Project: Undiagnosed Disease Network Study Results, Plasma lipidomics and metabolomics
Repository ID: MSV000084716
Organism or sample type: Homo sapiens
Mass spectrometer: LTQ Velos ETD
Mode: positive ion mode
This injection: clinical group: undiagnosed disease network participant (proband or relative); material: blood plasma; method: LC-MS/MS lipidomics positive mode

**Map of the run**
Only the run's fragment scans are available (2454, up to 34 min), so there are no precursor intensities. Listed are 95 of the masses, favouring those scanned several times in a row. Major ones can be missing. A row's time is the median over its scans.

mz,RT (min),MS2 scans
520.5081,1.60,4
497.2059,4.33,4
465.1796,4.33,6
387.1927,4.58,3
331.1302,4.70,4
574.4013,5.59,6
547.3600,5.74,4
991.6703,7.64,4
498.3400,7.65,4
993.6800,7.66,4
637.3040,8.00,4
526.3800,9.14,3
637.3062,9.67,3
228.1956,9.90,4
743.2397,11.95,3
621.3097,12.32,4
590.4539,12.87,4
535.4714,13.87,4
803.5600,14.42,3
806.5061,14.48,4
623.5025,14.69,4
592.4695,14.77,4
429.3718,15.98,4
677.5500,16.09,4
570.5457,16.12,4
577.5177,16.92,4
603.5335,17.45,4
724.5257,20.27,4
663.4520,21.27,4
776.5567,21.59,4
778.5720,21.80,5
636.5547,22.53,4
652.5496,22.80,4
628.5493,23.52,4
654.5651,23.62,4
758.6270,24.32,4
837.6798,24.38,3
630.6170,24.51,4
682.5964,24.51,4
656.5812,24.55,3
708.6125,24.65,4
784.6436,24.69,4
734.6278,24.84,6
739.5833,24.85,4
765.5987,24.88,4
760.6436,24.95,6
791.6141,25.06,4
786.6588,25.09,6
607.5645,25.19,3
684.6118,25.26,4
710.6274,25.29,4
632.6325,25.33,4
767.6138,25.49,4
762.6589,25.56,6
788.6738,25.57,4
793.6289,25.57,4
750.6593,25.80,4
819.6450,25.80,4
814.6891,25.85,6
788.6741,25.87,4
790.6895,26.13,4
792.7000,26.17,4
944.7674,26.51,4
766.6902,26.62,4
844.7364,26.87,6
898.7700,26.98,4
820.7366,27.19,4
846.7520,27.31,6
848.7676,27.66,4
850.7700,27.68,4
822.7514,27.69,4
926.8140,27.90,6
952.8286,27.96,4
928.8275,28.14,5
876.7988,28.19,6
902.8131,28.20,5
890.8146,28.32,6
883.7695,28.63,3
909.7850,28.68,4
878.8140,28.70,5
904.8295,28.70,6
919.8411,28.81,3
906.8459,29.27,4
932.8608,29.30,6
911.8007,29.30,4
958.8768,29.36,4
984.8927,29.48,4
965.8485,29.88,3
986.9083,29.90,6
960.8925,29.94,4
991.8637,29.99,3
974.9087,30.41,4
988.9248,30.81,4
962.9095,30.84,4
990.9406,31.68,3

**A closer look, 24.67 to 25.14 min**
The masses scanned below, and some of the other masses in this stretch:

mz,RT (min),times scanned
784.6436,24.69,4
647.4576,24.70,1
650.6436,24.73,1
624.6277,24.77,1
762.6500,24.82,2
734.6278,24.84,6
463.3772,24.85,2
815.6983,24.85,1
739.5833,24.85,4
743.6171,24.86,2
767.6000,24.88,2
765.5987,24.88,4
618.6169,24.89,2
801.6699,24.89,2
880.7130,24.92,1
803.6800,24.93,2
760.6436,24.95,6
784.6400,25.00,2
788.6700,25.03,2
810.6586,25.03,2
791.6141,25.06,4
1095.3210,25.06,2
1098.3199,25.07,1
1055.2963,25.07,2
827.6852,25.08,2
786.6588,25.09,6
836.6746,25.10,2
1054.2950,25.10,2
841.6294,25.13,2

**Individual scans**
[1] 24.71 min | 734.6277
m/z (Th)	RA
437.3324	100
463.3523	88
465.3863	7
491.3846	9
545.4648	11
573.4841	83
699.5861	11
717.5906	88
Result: The ion is C45H84NO6+. This scan alone may not settle the call.

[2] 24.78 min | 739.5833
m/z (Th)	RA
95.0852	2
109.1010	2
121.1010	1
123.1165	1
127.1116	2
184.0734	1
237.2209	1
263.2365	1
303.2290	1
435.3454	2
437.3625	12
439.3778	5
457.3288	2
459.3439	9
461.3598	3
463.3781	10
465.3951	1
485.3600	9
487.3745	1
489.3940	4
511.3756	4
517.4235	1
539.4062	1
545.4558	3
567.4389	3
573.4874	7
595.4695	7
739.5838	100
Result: Best ion formula, uncertain: C45H80NaO6+.
Fragment ions:
- 95.0852 C7H11+
- 109.1010 C8H13+
- 121.1010 C9H13+
- 123.1165 C9H15+
- 127.1116 C8H15O+
- 237.2209 C16H29O+
- 263.2365 C18H31O+
- 303.2290 C18H32NaO2+
- 437.3625 C27H49O4+
- 439.3778 C27H51O4+
- 459.3439 C27H48NaO4+
- 463.3781 C29H51O4+
- 465.3951 C29H53O4+
- 487.3745 C29H52NaO4+
- 489.3940 C31H53O4+
- 511.3756 C31H52NaO4+
- 539.4062 C33H56NaO4+
- 567.4389 C35H60NaO4+
- 595.4695 C37H64NaO4+
- 739.5838 C45H80NaO6+ (precursor)

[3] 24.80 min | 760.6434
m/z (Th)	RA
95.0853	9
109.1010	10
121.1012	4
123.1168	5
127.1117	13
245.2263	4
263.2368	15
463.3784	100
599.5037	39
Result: Lipid: TG 44:4 (C47H82O6, [M+NH4]+).
Fragment ions:
- 95.0853 C7H11+
- 109.1010 C8H13+
- 121.1012 C9H13+
- 123.1168 C9H15+
- 127.1117 C8H15O+
- 245.2263 C18H29+
- 263.2368 C18H31O+
- 463.3784 C29H51O4+
- 599.5037 C39H67O4+

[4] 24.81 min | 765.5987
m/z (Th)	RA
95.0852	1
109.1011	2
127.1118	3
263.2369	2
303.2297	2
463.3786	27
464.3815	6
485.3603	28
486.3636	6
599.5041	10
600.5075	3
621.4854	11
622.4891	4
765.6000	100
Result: Appears at about the same time as scan 3, and together they fit one molecule, C47H82O6, as [M+NH4]+ there and [M+Na]+ here. So this ion is probably C47H82NaO6+.
Fragment ions:
- 95.0852 C7H11+
- 109.1011 C8H13+
- 127.1118 C8H15O+
- 263.2369 C18H31O+
- 303.2297 C18H32NaO2+
- 463.3786 C29H51O4+
- 599.5041 C39H67O4+
- 621.4854 C39H66NaO4+
- 765.6000 C47H82NaO6+ (precursor)

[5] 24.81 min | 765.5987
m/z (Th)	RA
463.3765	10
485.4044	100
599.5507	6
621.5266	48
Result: Comes out with scan 3, and together they fit one molecule, C47H82O6, as [M+NH4]+ there and [M+Na]+ here. That would make the ion C47H82NaO6+.

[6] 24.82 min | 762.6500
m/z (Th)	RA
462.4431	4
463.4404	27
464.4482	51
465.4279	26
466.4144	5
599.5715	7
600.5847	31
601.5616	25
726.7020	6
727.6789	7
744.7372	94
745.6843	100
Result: Best ion formula, uncertain: C47H86NO6+. The selected precursor is its M+2 isotope peak.

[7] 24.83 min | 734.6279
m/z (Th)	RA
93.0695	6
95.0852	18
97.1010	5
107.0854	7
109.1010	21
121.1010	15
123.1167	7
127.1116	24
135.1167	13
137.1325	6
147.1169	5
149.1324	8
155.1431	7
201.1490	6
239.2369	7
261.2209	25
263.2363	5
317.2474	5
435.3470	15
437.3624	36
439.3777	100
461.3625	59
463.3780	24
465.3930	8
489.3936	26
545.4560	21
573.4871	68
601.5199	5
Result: Level 3: TG 42:3 | C45H80O6 | [M+NH4]+.
Fragment ions:
- 93.0695 C7H9+
- 95.0852 C7H11+
- 97.1010 C7H13+
- 107.0854 C8H11+
- 109.1010 C8H13+
- 121.1010 C9H13+
- 123.1167 C9H15+
- 127.1116 C8H15O+
- 135.1167 C10H15+
- 137.1325 C10H17+
- 147.1169 C11H15+
- 149.1324 C11H17+
- 155.1431 C10H19O+
- 201.1490 C11H21O3+
- 239.2369 C16H31O+
- 261.2209 C18H29O+
- 263.2363 C18H31O+
- 317.2474 C21H33O2+
- 435.3470 C27H47O4+
- 437.3624 C27H49O4+
- 439.3777 C27H51O4+
- 461.3625 C29H49O4+
- 463.3780 C29H51O4+
- 465.3930 C29H53O4+
- 489.3936 C31H53O4+
- 545.4560 C35H61O4+
- 573.4871 C37H65O4+
- 601.5199 C39H69O4+

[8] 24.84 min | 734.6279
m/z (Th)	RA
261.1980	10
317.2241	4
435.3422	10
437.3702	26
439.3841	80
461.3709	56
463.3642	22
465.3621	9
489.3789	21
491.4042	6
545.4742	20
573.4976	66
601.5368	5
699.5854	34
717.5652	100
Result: Best ion formula, uncertain: C45H84NO6+.

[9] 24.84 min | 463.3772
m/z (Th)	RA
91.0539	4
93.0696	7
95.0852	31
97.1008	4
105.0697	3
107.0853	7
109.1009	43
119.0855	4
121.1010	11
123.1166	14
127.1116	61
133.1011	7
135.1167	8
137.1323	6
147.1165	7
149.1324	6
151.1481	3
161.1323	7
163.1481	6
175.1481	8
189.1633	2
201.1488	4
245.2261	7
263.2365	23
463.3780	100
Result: The ion is C29H51O4+. Likely class: Glycerolipids.
Fragment ions:
- 91.0539 C7H7+
- 93.0696 C7H9+
- 95.0852 C7H11+
- 97.1008 C7H13+
- 105.0697 C8H9+
- 107.0853 C8H11+
- 109.1009 C8H13+
- 119.0855 C9H11+
- 121.1010 C9H13+
- 123.1166 C9H15+
- 127.1116 C8H15O+
- 133.1011 C10H13+
- 135.1167 C10H15+
- 137.1323 C10H17+
- 147.1165 C11H15+
- 149.1324 C11H17+
- 151.1481 C11H19+
- 161.1323 C12H17+
- 163.1481 C12H19+
- 175.1481 C13H19+
- 189.1633 C14H21+
- 201.1488 C11H21O3+
- 245.2261 C18H29+
- 263.2365 C18H31O+
- 463.3780 C29H51O4+ (precursor)

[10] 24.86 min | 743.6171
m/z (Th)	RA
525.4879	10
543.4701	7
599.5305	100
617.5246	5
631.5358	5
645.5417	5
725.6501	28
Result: Best ion formula, uncertain: C47H83O6+. This scan alone may not settle the call. Much of the strong signal is not assigned to this ion.

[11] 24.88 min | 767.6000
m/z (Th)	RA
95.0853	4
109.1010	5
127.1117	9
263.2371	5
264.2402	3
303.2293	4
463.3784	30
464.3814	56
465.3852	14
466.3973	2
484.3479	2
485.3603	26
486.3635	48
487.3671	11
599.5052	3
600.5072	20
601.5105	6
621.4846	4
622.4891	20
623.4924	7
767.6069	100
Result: Fragments with one fitting formula: 127.1117 C8H15O+, 109.1010 C8H13+, 95.0853 C7H11+.

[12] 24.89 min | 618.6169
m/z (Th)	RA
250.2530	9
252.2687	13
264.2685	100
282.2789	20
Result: The fragments point to ceramide: Cer 18:1;O2/23:0, C41H81NO3, [M+H-H2O]+.
Fragment ions:
- 250.2530 C17H32N+
- 252.2687 C17H34N+
- 264.2685 C18H34N+
- 282.2789 C18H36NO+

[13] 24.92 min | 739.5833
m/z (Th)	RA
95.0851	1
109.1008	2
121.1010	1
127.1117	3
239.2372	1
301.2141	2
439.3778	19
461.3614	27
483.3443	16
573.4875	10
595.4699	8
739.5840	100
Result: Elutes with scan 7, and together they fit one molecule, C45H80O6, as [M+NH4]+ there and [M+Na]+ here. The ion is then C45H80NaO6+.
Fragment ions:
- 95.0851 C7H11+
- 109.1008 C8H13+
- 121.1010 C9H13+
- 127.1117 C8H15O+
- 239.2372 C16H31O+
- 301.2141 C18H30NaO2+
- 439.3778 C27H51O4+
- 483.3443 C29H48NaO4+
- 595.4699 C37H64NaO4+
- 739.5840 C45H80NaO6+ (precursor)

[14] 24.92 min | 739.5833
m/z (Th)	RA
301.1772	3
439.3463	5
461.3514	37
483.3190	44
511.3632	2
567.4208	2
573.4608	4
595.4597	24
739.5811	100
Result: Appears at about the same time as scan 7, and the two masses fit one molecule, C45H80O6, as [M+NH4]+ there and [M+Na]+ here. The ion is then C45H80NaO6+.

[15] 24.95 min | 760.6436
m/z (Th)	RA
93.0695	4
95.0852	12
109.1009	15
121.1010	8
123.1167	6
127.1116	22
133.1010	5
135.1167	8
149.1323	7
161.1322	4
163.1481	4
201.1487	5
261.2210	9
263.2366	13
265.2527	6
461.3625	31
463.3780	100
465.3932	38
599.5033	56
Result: Level 3: TG 44:4 | C47H82O6 | [M+NH4]+.
Fragment ions:
- 93.0695 C7H9+
- 95.0852 C7H11+
- 109.1009 C8H13+
- 121.1010 C9H13+
- 123.1167 C9H15+
- 127.1116 C8H15O+
- 133.1010 C10H13+
- 135.1167 C10H15+
- 149.1323 C11H17+
- 161.1322 C12H17+
- 163.1481 C12H19+
- 201.1487 C11H21O3+
- 261.2210 C18H29O+
- 263.2366 C18H31O+
- 265.2527 C18H33O+
- 461.3625 C29H49O4+
- 463.3780 C29H51O4+
- 465.3932 C29H53O4+
- 599.5033 C39H67O4+

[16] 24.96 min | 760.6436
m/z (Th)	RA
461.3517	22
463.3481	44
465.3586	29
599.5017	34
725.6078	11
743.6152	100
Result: The ion is C47H86NO6+.
Fragment ions:
- 461.3517 C28H47NO4+•
- 465.3586 C28H49O5+
- 599.5017 C39H67O4+
- 725.6078 C47H81O5+ loss of H2O + NH3
- 743.6152 C47H83O6+ loss of NH3

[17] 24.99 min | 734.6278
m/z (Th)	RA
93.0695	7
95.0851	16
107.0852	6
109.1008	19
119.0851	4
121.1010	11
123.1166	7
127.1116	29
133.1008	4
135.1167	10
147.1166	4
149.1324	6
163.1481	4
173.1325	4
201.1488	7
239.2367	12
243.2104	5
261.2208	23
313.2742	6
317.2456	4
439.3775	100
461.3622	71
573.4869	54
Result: triacylglycerol; TG 42:3; C45H80O6; [M+NH4]+.
Fragment ions:
- 93.0695 C7H9+
- 95.0851 C7H11+
- 107.0852 C8H11+
- 109.1008 C8H13+
- 119.0851 C9H11+
- 121.1010 C9H13+
- 123.1166 C9H15+
- 127.1116 C8H15O+
- 133.1008 C10H13+
- 135.1167 C10H15+
- 147.1166 C11H15+
- 149.1324 C11H17+
- 163.1481 C12H19+
- 173.1325 C13H17+
- 201.1488 C11H21O3+
- 239.2367 C16H31O+
- 243.2104 C18H27+
- 261.2208 C18H29O+
- 313.2742 C19H37O3+
- 317.2456 C21H33O2+
- 439.3775 C27H51O4+
- 461.3622 C29H49O4+
- 573.4869 C37H65O4+

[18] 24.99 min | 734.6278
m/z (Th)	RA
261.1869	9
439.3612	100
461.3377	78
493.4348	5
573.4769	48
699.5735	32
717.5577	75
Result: The ion is C45H84NO6+. This scan alone may not settle the call. Much of the strong signal is not assigned to this ion.

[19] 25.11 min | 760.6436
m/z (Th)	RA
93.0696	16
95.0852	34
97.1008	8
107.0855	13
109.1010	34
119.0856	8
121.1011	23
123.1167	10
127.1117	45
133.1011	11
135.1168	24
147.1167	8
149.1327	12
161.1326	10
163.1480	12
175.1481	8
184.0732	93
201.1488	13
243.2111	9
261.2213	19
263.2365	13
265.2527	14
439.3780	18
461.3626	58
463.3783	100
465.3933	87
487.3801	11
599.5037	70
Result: triacylglycerol; TG 44:4; C47H82O6; [M+NH4]+.
Fragment ions:
- 93.0696 C7H9+
- 95.0852 C7H11+
- 97.1008 C7H13+
- 107.0855 C8H11+
- 109.1010 C8H13+
- 119.0856 C9H11+
- 121.1011 C9H13+
- 123.1167 C9H15+
- 127.1117 C8H15O+
- 133.1011 C10H13+
- 135.1168 C10H15+
- 147.1167 C11H15+
- 149.1327 C11H17+
- 161.1326 C12H17+
- 163.1480 C12H19+
- 175.1481 C13H19+
- 201.1488 C11H21O3+
- 243.2111 C18H27+
- 261.2213 C18H29O+
- 263.2365 C18H31O+
- 265.2527 C18H33O+
- 439.3780 C27H51O4+
- 461.3626 C29H49O4+
- 463.3783 C29H51O4+
- 465.3933 C29H53O4+
- 487.3801 C31H51O4+
- 599.5037 C39H67O4+

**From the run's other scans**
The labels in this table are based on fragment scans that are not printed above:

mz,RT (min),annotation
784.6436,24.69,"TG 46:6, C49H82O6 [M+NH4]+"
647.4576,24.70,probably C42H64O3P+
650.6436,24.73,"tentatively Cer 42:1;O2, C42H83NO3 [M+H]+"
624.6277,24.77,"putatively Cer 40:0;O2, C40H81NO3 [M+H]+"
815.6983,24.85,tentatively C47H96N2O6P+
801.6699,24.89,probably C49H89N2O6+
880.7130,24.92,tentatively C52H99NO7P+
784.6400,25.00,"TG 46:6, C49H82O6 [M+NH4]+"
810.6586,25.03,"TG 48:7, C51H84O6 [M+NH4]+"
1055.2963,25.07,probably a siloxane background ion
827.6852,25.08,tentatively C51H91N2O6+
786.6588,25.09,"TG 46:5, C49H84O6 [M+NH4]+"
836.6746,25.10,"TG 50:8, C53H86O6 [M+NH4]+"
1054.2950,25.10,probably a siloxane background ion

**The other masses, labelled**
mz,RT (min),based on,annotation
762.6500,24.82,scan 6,perhaps an isotope peak of C47H86NO6+
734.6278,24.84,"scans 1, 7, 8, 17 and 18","TG 42:3, C45H80O6 [M+NH4]+"
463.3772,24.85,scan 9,C29H51O4+
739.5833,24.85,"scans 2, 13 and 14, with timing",probably [M+Na]+ of the molecule that gives 734.6278 (TG 42:3)
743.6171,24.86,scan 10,tentatively C47H83O6+ (the spectrum may be mixed)
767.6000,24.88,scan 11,unlabelled
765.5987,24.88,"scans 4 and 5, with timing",probably [M+Na]+ of the molecule that gives 760.6436 (TG 44:4)
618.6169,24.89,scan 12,"Cer 18:1;O2/23:0, C41H81NO3 [M+H-H2O]+"
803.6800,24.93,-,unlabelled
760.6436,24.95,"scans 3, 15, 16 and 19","TG 44:4, C47H82O6 [M+NH4]+"
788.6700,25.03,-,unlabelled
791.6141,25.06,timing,probably [M+Na]+ of the molecule that gives 786.6588 (TG 46:5)
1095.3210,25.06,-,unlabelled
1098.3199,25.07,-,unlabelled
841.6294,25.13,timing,probably [M+Na]+ of the molecule that gives 836.6746 (TG 50:8)

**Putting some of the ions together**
- At 24.84 min, 2 masses probably come from one molecule, TG 42:3 (C45H80O6): 734.6278 [M+NH4]+ and 739.5833 [M+Na]+.
- At 24.95 min, 2 masses probably come from one molecule, TG 44:4 (C47H82O6): 760.6436 [M+NH4]+ and 765.5987 [M+Na]+.
- At 25.09 min, 2 masses probably come from one molecule, TG 46:5 (C49H84O6): 786.6588 [M+NH4]+ and 791.6141 [M+Na]+.
- At 25.10 min, 2 masses probably come from one molecule, TG 50:8 (C53H86O6): 836.6746 [M+NH4]+ and 841.6294 [M+Na]+.